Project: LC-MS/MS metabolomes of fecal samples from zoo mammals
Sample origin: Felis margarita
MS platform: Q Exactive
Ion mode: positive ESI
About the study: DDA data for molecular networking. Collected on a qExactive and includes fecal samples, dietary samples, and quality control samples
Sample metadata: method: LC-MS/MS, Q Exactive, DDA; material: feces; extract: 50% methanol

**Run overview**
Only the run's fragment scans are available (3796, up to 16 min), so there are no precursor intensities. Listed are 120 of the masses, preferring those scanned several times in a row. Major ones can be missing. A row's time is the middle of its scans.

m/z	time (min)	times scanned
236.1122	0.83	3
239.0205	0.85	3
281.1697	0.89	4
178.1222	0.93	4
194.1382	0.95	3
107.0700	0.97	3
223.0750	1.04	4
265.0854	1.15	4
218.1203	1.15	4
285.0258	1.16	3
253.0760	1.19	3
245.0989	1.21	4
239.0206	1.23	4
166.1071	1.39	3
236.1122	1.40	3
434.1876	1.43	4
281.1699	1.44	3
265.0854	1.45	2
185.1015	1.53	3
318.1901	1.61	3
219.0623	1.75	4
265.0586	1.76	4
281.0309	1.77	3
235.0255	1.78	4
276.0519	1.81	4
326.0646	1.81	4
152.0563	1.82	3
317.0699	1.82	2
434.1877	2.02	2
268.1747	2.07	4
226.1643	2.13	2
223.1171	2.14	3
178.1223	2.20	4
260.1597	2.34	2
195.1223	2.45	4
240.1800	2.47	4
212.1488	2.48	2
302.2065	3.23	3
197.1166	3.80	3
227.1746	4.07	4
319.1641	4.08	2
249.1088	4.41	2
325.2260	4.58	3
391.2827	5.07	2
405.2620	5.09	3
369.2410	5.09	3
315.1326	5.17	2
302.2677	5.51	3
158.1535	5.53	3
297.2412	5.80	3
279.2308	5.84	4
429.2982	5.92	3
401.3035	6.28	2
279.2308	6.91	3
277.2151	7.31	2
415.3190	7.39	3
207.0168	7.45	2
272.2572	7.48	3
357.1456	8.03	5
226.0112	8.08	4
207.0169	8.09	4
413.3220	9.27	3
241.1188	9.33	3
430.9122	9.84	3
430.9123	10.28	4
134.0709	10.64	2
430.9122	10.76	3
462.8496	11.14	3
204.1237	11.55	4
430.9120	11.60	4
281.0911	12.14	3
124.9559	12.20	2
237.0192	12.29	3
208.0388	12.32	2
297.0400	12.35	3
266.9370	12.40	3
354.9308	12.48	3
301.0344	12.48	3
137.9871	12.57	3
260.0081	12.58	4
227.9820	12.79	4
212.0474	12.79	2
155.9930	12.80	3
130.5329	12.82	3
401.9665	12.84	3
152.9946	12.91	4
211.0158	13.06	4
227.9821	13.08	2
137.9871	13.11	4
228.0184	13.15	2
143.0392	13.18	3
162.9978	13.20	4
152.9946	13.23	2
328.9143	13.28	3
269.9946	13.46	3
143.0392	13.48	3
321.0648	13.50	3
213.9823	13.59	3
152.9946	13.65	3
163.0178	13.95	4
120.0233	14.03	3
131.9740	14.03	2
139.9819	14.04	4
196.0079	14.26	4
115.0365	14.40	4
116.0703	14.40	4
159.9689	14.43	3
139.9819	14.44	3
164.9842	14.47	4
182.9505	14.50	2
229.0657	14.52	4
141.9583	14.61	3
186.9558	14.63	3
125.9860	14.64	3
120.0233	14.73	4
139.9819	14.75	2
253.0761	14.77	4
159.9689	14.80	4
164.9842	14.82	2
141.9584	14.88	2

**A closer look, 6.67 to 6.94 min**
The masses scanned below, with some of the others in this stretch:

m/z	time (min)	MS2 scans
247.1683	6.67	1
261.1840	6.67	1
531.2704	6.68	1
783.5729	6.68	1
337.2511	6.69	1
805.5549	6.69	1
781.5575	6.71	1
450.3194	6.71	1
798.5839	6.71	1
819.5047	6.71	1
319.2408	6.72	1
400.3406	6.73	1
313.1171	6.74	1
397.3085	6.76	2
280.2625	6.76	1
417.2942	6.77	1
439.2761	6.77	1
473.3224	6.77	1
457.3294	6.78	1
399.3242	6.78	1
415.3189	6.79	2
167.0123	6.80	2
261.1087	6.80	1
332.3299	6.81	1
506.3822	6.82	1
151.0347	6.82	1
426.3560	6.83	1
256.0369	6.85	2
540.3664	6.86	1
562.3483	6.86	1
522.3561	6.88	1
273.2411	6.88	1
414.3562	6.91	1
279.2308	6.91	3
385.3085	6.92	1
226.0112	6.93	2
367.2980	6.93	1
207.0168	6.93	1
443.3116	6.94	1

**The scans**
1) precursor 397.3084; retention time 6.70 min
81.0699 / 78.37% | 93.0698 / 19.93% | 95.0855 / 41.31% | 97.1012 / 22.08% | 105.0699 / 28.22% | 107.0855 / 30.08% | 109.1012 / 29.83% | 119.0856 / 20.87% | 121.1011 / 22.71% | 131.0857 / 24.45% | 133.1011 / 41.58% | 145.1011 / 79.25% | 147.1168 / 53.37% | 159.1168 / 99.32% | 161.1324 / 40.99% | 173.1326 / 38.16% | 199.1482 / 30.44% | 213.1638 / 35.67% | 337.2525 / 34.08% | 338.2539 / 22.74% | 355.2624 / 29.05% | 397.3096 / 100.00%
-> Composition C27H41O2+; not identified further. Class: Steroids and steroid derivatives.
Annotated peaks: 81.0699 = C6H9+; 93.0698 = C7H9+; 95.0855 = C7H11+; 97.1012 = C7H13+; 105.0699 = C8H9+; 107.0855 = C8H11+; 109.1012 = C8H13+; 119.0856 = C9H11+; 121.1011 = C9H13+; 131.0857 = C10H11+; 133.1011 = C10H13+; 145.1011 = C11H13+; 147.1168 = C11H15+; 159.1168 = C12H15+; 161.1324 = C12H17+; 173.1326 = C13H17+; 199.1482 = C15H19+ (C12H22O2 lost); 213.1638 = C16H21+ (C11H20O2 lost); 337.2525 = C24H33O+ (C3H8O lost); 355.2624 = C24H35O2+ (C3H6 lost); 397.3096 = C27H41O2+ precursor

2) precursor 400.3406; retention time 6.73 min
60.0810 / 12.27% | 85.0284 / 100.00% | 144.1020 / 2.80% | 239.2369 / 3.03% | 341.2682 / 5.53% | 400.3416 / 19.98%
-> Composition C23H46NO4+; not identified further. Class: Fatty Acyls.
Annotated peaks: 60.0810 = C3H10N+; 85.0284 = C4H5O2+; 341.2682 = C20H37O4+ (C3H9N lost); 400.3416 = C23H46NO4+ precursor

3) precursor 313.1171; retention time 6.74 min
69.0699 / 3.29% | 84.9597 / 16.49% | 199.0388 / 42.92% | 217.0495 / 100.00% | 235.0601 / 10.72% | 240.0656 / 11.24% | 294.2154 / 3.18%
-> Tentative formulas, best first: C17H17N2O4+, score 0.89. If right, neutral C17H16N2O4, [M+H]+. Under C17H17N2O4+: assigned product ions: 240.0656 C14H10NO3+, 217.0495 C12H9O4+, 199.0388 C12H7O3+.

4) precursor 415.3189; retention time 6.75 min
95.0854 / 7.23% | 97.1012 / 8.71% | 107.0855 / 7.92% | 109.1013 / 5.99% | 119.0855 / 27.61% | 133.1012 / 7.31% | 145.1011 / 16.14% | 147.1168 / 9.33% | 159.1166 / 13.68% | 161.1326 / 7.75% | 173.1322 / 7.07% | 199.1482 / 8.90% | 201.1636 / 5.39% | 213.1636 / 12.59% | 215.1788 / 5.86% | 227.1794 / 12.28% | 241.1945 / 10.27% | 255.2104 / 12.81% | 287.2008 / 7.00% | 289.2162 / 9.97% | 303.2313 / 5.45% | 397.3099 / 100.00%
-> Level 2: trihydroxycholestanoic acid | C27H46O5 | [M+H-2H2O]+ | CC12C(O)CC3C(C(O)CC4CC(O)CCC43C)C1CCC2C(C)CCCC(C)C(=O)O.
Annotated peaks: 95.0854 = C7H11+; 107.0855 = C8H11+; 109.1013 = C8H13+; 119.0855 = C9H11+; 133.1012 = C10H13+; 145.1011 = C11H13+; 147.1168 = C11H15+; 159.1166 = C12H15+; 161.1326 = C12H17+; 173.1322 = C13H17+; 199.1482 = C15H19+; 201.1636 = C15H21+; 213.1636 = C16H21+; 215.1788 = C16H23+; 227.1794 = C17H23+ (C10H20O3 lost); 241.1945 = C18H25+ (C9H18O3 lost); 255.2104 = C19H27+ (C8H16O3 lost); 287.2008 = C19H27O2+ (C8H16O lost); 289.2162 = C19H29O2+ (C8H14O lost); 303.2313 = C20H31O2+ (C7H12O lost); 397.3099 = C27H41O2+ (H2O lost)

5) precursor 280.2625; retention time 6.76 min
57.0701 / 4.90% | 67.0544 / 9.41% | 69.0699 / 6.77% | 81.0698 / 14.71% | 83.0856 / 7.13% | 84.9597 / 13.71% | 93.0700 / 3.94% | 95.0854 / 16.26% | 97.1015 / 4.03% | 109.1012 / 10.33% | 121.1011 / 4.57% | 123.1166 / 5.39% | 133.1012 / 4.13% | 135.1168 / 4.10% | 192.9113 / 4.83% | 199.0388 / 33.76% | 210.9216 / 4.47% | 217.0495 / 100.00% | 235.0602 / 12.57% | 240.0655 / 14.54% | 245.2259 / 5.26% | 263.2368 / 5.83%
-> Composition C18H34NO+; not identified further. Another ion of the same compound would help confirm this. Some main peaks are unassigned, so the spectrum may be mixed.

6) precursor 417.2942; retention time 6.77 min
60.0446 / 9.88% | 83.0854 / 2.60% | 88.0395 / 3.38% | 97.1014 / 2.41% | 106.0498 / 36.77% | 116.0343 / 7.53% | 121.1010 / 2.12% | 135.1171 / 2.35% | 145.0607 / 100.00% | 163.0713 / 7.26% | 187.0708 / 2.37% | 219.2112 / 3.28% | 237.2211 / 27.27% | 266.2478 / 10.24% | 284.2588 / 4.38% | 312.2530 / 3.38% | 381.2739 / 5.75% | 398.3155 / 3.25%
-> Ion C21H41N2O6+, likely [M+H]+ of C21H40N2O6; structure open.
Annotated peaks: 60.0446 = C2H6NO+; 106.0498 = C3H8NO3+; 116.0343 = C4H6NO3+; 145.0607 = C5H9N2O3+; 163.0713 = C5H11N2O4+; 237.2211 = C16H29O+ (C5H12N2O5 lost); 266.2478 = C17H32NO+ (C4H9NO5 lost); 284.2588 = C17H34NO2+ (C4H7NO4 lost); 381.2739 = C21H37N2O4+ (2 H2O lost)
Chance of each structure for C21H40N2O6 [M+H]+: CCCCCCCCCCCCCC(O)CC(=O)NCC(=O)NC(CO)C(=O)O (in silico): 0.15; CC(C)CCCCCCCCCCC(O)CC(=O)NCC(=O)NC(CO)C(=O)O (in silico): 0.06; something else: 0.79

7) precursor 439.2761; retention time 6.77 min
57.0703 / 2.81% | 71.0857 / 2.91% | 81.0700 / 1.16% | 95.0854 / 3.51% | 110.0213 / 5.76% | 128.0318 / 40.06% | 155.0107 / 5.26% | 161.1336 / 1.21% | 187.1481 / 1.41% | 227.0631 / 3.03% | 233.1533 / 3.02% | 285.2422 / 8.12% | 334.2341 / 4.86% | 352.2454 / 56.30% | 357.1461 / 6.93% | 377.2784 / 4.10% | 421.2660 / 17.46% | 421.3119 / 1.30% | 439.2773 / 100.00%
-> Elutes with scan 6, and together they fit one molecule, C21H40N2O6, as [M+H]+ there and [M+Na]+ here. So this ion is probably C21H40N2NaO6+.
Annotated peaks: 57.0703 = C4H9+; 71.0857 = C5H11+; 95.0854 = C7H11+; 110.0213 = C3H5NNaO2+; 128.0318 = C3H7NNaO3+; 227.0631 = C7H12N2NaO5+; 233.1533 = C15H21O2+; 285.2422 = C17H33O3+ (C4H7N2NaO3 lost); 334.2341 = C18H33NNaO3+ (C3H7NO3 lost); 352.2454 = C18H35NNaO4+ (C3H5NO2 lost); 377.2784 = C20H38N2NaO3+ (CH2O3 lost); 421.2660 = C21H38N2NaO5+ (H2O lost); 439.2773 = C21H40N2NaO6+ precursor
Chance of each structure for C21H40N2O6 [M+Na]+: CCCCCCCCCCCCCC(O)CC(=O)NCC(=O)NC(CO)C(=O)O (in silico): 0.07; CC(C)CCCCCCCCCCC(O)CC(=O)NCC(=O)NC(CO)C(=O)O (in silico): 0.05; something else: 0.88

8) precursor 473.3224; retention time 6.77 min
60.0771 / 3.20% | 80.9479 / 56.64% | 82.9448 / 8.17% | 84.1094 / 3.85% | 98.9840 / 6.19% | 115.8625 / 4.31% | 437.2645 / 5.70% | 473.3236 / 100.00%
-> Tentative composition C27H46NaO5+. Another ion of the same compound would help confirm this.

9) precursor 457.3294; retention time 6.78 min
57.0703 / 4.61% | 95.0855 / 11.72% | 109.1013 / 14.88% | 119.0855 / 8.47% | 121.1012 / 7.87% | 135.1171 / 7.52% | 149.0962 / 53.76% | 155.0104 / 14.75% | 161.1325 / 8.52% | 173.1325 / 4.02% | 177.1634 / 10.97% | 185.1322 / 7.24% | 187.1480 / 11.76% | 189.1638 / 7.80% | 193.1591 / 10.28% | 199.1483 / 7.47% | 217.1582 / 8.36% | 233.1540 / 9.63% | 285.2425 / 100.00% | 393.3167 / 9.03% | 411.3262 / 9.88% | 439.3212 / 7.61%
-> Composition C29H45O4+; not identified further. This scan alone may not settle the call.
Annotated peaks: 57.0703 = C4H9+; 95.0855 = C7H11+; 109.1013 = C8H13+; 119.0855 = C9H11+; 121.1012 = C9H13+; 135.1171 = C10H15+; 149.0962 = C10H13O+; 161.1325 = C12H17+; 173.1325 = C13H17+; 177.1634 = C13H21+; 185.1322 = C14H17+; 187.1480 = C14H19+; 189.1638 = C14H21+; 193.1591 = C13H21O+; 199.1483 = C15H19+; 217.1582 = C15H21O+; 233.1540 = C15H21O2+; 285.2425 = C17H33O3+ (C12H12O lost); 411.3262 = C28H43O2+ (CH2O2 lost); 439.3212 = C29H43O3+ (H2O lost)

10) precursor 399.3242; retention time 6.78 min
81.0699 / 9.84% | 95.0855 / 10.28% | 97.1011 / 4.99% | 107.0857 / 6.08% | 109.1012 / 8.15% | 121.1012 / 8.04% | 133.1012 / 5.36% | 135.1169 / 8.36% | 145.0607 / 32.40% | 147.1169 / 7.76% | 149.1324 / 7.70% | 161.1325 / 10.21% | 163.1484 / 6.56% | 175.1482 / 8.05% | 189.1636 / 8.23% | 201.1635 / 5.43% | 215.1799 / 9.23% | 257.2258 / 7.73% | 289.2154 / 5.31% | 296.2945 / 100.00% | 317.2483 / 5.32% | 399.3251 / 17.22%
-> Composition C27H43O2+; not identified further. Possibly formed in the source. Some main peaks are unassigned, so the spectrum may be mixed.

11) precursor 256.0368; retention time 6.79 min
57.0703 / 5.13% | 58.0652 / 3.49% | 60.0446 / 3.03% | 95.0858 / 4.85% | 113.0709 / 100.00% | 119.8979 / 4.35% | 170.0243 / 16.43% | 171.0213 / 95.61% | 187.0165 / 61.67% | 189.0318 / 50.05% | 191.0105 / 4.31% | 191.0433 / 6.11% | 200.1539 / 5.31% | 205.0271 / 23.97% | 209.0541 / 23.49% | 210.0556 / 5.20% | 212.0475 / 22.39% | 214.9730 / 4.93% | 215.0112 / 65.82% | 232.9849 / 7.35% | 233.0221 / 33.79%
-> Precursor loses CO2 to 212.0475. Small ions: 113.0709 C5H9N2O+.

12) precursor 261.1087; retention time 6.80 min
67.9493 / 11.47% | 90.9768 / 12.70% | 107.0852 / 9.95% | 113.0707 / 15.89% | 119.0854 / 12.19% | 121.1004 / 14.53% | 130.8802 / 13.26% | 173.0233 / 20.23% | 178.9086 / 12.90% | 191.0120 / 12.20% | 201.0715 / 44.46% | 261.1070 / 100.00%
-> Small ions: 119.0854 C9H11+, 113.0707 C5H9N2O+, 107.0852 C8H11+.

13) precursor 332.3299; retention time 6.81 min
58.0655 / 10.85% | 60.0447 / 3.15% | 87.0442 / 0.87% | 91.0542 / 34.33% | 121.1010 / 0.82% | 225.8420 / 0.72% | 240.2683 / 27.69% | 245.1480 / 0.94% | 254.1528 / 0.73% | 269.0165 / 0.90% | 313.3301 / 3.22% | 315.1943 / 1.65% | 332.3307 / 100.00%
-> [M]+ of C23H42N: Benzyl-dimethyl-tetradecylammonium, CCCCCCCCCCCCCC[N+](C)(C)Cc1ccccc1, or an isomer much like it. Class: Benzene and substituted derivatives.
Annotated peaks: 58.0655 = C3H8N+; 91.0542 = C7H7+; 240.2683 = C16H34N+ (C7H8 lost); 332.3307 = C23H42N+ precursor

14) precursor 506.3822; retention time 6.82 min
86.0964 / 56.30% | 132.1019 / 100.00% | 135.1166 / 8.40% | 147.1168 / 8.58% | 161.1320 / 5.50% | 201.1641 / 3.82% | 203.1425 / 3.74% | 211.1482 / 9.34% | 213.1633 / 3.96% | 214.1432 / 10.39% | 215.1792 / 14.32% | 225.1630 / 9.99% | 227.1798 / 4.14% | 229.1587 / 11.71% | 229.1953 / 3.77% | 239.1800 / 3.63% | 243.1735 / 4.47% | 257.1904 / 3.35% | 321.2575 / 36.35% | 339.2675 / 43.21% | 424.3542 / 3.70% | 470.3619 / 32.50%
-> Ion C30H52NO5+, likely [M+H]+ of C30H51NO5; structure open. Class: Steroids and steroid derivatives.
Annotated peaks: 86.0964 = C5H12N+; 132.1019 = C6H14NO2+; 135.1166 = C10H15+; 147.1168 = C11H15+; 161.1320 = C12H17+; 211.1482 = C16H19+; 214.1432 = C11H20NO3+; 215.1792 = C16H23+; 225.1630 = C17H21+; 227.1798 = C17H23+; 229.1587 = C16H21O+; 243.1735 = C17H23O+; 470.3619 = C30H48NO3+ (2 H2O lost)
Chance of each structure for C30H51NO5 [M+H]+: leucinodeoxycholic acid, CC(C)CC(NC(=O)CCC(C)C1CCC2C3CCC4CC(O)CCC4(C)C3CC(O)C12C)C(=O)O: 0.49; Ile-DCA, CCC(C)C(NC(=O)CCC(C)C1CCC2C3CCC4CC(O)CCC4(C)C3CC(O)C12C)C(=O)O: 0.11; Leucine conjugated chenodeoxycholic acid, CC(C)CC(NC(=O)CCC(C)C1CCC2C3C(O)CC4CC(O)CCC4(C)C3CCC12C)C(=O)O: 0.03; something else: 0.37

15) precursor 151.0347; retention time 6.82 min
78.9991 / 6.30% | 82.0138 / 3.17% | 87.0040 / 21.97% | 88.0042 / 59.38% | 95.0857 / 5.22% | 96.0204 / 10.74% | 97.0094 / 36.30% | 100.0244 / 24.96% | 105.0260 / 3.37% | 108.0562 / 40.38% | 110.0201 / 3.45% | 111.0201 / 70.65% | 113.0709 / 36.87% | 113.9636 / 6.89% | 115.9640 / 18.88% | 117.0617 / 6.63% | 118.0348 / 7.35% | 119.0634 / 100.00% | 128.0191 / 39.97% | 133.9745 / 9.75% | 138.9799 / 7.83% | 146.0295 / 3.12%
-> Not annotated.

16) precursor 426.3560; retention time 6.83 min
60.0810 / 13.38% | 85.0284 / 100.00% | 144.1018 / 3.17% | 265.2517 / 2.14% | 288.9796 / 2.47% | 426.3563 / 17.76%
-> Composition C25H48NO4+; not identified further.
Annotated peaks: 60.0810 = C3H10N+; 85.0284 = C4H5O2+; 426.3563 = C25H48NO4+ precursor

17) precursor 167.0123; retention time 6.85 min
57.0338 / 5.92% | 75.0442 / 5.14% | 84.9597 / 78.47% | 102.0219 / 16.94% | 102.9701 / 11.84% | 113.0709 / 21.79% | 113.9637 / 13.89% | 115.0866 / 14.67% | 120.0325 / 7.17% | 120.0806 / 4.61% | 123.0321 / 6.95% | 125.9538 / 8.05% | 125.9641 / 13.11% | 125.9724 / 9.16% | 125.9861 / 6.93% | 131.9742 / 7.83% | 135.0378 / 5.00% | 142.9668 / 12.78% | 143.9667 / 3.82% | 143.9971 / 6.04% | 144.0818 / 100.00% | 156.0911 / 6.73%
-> Probably not a sample metabolite as such: calcium adduct ion, CaC5H7N2O2+.

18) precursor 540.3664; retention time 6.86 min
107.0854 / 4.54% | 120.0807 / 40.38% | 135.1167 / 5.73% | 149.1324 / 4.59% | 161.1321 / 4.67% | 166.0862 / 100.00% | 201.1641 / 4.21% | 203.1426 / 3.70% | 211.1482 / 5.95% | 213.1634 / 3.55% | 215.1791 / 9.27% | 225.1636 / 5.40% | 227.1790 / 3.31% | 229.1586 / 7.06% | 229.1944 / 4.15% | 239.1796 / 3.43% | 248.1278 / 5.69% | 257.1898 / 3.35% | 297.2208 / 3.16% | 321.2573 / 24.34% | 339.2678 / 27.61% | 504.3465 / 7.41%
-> [M+H]+ of Phe-DCA (C33H49NO5); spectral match. CC(CCC(=O)NC(Cc1ccccc1)C(=O)O)C1CCC2C3CCC4CC(O)CCC4(C)C3CC(O)C12C Alternative with the same formula: Phenylalanine conjugated chenodeoxycholic acid (CC(CCC(=O)NC(Cc1ccccc1)C(=O)O)C1CCC2C3C(O)CC4CC(O)CCC4(C)C3CCC12C).
Annotated peaks: 107.0854 = C8H11+; 120.0807 = C8H10N+; 135.1167 = C10H15+; 149.1324 = C11H17+; 161.1321 = C12H17+; 166.0862 = C9H12NO2+; 201.1641 = C15H21+; 203.1426 = C14H19O+; 211.1482 = C16H19+; 213.1634 = C16H21+; 215.1791 = C16H23+; 225.1636 = C17H21+; 227.1790 = C17H23+; 229.1586 = C16H21O+; 229.1944 = C17H25+; 239.1796 = C18H23+; 248.1278 = C14H18NO3+; 257.1898 = C18H25O+; 297.2208 = C21H29O+; 321.2573 = C24H33+; 339.2678 = C24H35O+; 504.3465 = C33H46NO3+ (2 H2O lost)

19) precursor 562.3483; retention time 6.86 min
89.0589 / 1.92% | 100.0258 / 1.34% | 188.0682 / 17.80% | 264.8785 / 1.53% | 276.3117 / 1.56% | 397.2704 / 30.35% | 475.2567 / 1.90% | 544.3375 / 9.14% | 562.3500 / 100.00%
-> Comes out with scan 18, and the two masses fit one molecule, C33H49NO5, as [M+H]+ there and [M+Na]+ here. [M+Na]+ of C33H49NO5: Phe-DCA, CC(CCC(=O)NC(Cc1ccccc1)C(=O)O)C1CCC2C3CCC4CC(O)CCC4(C)C3CC(O)C12C, or an isomer much like it.
Annotated peaks: 188.0682 = C9H11NNaO2+; 397.2704 = C24H38NaO3+ (C9H11NO2 lost); 544.3375 = C33H47NNaO4+ (H2O lost); 562.3500 = C33H49NNaO5+ precursor
Chance of each structure for C33H49NO5 [M+Na]+: Phe-DCA, CC(CCC(=O)NC(Cc1ccccc1)C(=O)O)C1CCC2C3CCC4CC(O)CCC4(C)C3CC(O)C12C: 0.47; Phenylalanine conjugated chenodeoxycholic acid, CC(CCC(=O)NC(Cc1ccccc1)C(=O)O)C1CCC2C3C(O)CC4CC(O)CCC4(C)C3CCC12C: 0.06; CC(CCC(=O)NC(Cc1ccccc1)C(=O)O)C1CCC2C3C(O)CC4CCCCC4(C)C3CC(O)C12C (in silico): 0.04; something else: 0.43

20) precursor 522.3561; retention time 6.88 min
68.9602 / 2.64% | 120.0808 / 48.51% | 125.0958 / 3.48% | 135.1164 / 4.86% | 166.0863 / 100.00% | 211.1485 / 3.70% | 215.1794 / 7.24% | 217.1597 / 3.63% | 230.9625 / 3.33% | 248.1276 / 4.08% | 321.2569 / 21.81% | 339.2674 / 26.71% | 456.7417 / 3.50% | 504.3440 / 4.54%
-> Appears at about the same time as scan 18, and together they fit one molecule, C33H49NO5, as [M+H]+ there and [M+H-H2O]+ here. That would make the ion C33H48NO4+.
Annotated peaks: 120.0808 = C8H10N+; 135.1164 = C10H15+; 166.0863 = C9H12NO2+; 215.1794 = C16H23+; 248.1276 = C14H18NO3+; 321.2569 = C24H33+; 339.2674 = C24H35O+ (C9H13NO3 lost)

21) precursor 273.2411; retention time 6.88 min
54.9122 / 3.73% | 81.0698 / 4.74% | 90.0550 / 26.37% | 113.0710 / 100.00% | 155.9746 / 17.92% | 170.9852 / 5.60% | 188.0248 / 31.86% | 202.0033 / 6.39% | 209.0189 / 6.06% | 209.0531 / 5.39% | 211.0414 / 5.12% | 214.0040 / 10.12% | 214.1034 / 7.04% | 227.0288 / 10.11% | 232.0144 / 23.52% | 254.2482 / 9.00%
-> Tentative composition C16H33O3+. Another ion of the same compound would help confirm this. Some main peaks are unassigned, so the spectrum may be mixed.

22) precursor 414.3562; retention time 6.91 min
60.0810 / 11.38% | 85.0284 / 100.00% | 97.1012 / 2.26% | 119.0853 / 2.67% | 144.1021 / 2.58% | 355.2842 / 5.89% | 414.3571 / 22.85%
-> CAR 17:0, C24H47NO4, [M+H]+; acylcarnitine by its class-specific fragments. The spectrum gives chain length, not branching or attachment site.
Annotated peaks: 60.0810 = C3H10N+; 85.0284 = C4H5O2+; 355.2842 = C21H39O4+ (C3H9N lost); 414.3571 = C24H48NO4+ precursor

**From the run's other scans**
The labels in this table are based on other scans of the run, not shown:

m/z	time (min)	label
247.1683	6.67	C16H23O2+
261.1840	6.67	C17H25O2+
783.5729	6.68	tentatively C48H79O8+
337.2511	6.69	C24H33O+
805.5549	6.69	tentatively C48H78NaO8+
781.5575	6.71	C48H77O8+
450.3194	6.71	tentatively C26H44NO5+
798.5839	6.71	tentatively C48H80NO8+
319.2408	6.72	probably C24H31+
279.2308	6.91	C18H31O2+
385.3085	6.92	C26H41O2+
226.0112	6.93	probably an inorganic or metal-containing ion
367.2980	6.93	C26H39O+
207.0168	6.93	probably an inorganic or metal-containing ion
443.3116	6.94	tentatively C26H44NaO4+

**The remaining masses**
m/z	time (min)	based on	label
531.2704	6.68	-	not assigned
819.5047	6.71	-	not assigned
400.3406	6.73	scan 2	C23H46NO4+
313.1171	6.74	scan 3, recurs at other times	not assigned (perhaps background, or a peak's tail)
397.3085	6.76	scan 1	C27H41O2+
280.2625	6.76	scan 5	probably C18H34NO+ (the spectrum may be mixed)
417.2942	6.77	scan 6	probably C21H40N2O6 [M+H]+
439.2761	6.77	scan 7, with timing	probably [M+Na]+ of the molecule that gives 417.2942 (C21H40N2O6)
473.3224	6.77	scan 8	tentatively C27H46NaO5+
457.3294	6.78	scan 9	probably C29H45O4+
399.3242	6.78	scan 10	probably C27H43O2+ (the spectrum may be mixed)
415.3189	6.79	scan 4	putatively trihydroxycholestanoic acid, C27H46O5 [M+H-2H2O]+
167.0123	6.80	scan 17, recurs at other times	probably a calcium adduct ion (perhaps background, or a peak's tail)
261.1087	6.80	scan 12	not assigned
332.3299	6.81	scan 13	Benzyl-dimethyl-tetradecylammonium or an isomer, C23H42N [M]+, usually a lab contaminant
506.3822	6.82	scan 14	probably C30H51NO5 [M+H]+
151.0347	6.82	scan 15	not assigned
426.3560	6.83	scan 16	C25H48NO4+
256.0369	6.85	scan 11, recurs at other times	not assigned (perhaps background, or a peak's tail)
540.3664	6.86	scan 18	putatively Phe-DCA or an isomer, C33H49NO5 [M+H]+
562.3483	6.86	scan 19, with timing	probably [M+Na]+ of the molecule that gives 540.3664 (putatively Phe-DCA or an isomer)
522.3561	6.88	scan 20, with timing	probably [M+H-H2O]+ of the molecule that gives 540.3664 (putatively Phe-DCA or an isomer)
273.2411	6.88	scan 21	tentatively C16H33O3+ (the spectrum may be mixed)
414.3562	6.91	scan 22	CAR 17:0, C24H47NO4 [M+H]+

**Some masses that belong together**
- At 6.77 min, 2 masses probably come from one molecule, C21H40N2O6: 417.2942 [M+H]+ and 439.2761 [M+Na]+.
- At 6.86 min, 3 masses probably come from one molecule, putatively Phe-DCA or an isomer (C33H49NO5): 540.3664 [M+H]+, 562.3483 [M+Na]+ and 522.3561 [M+H-H2O]+.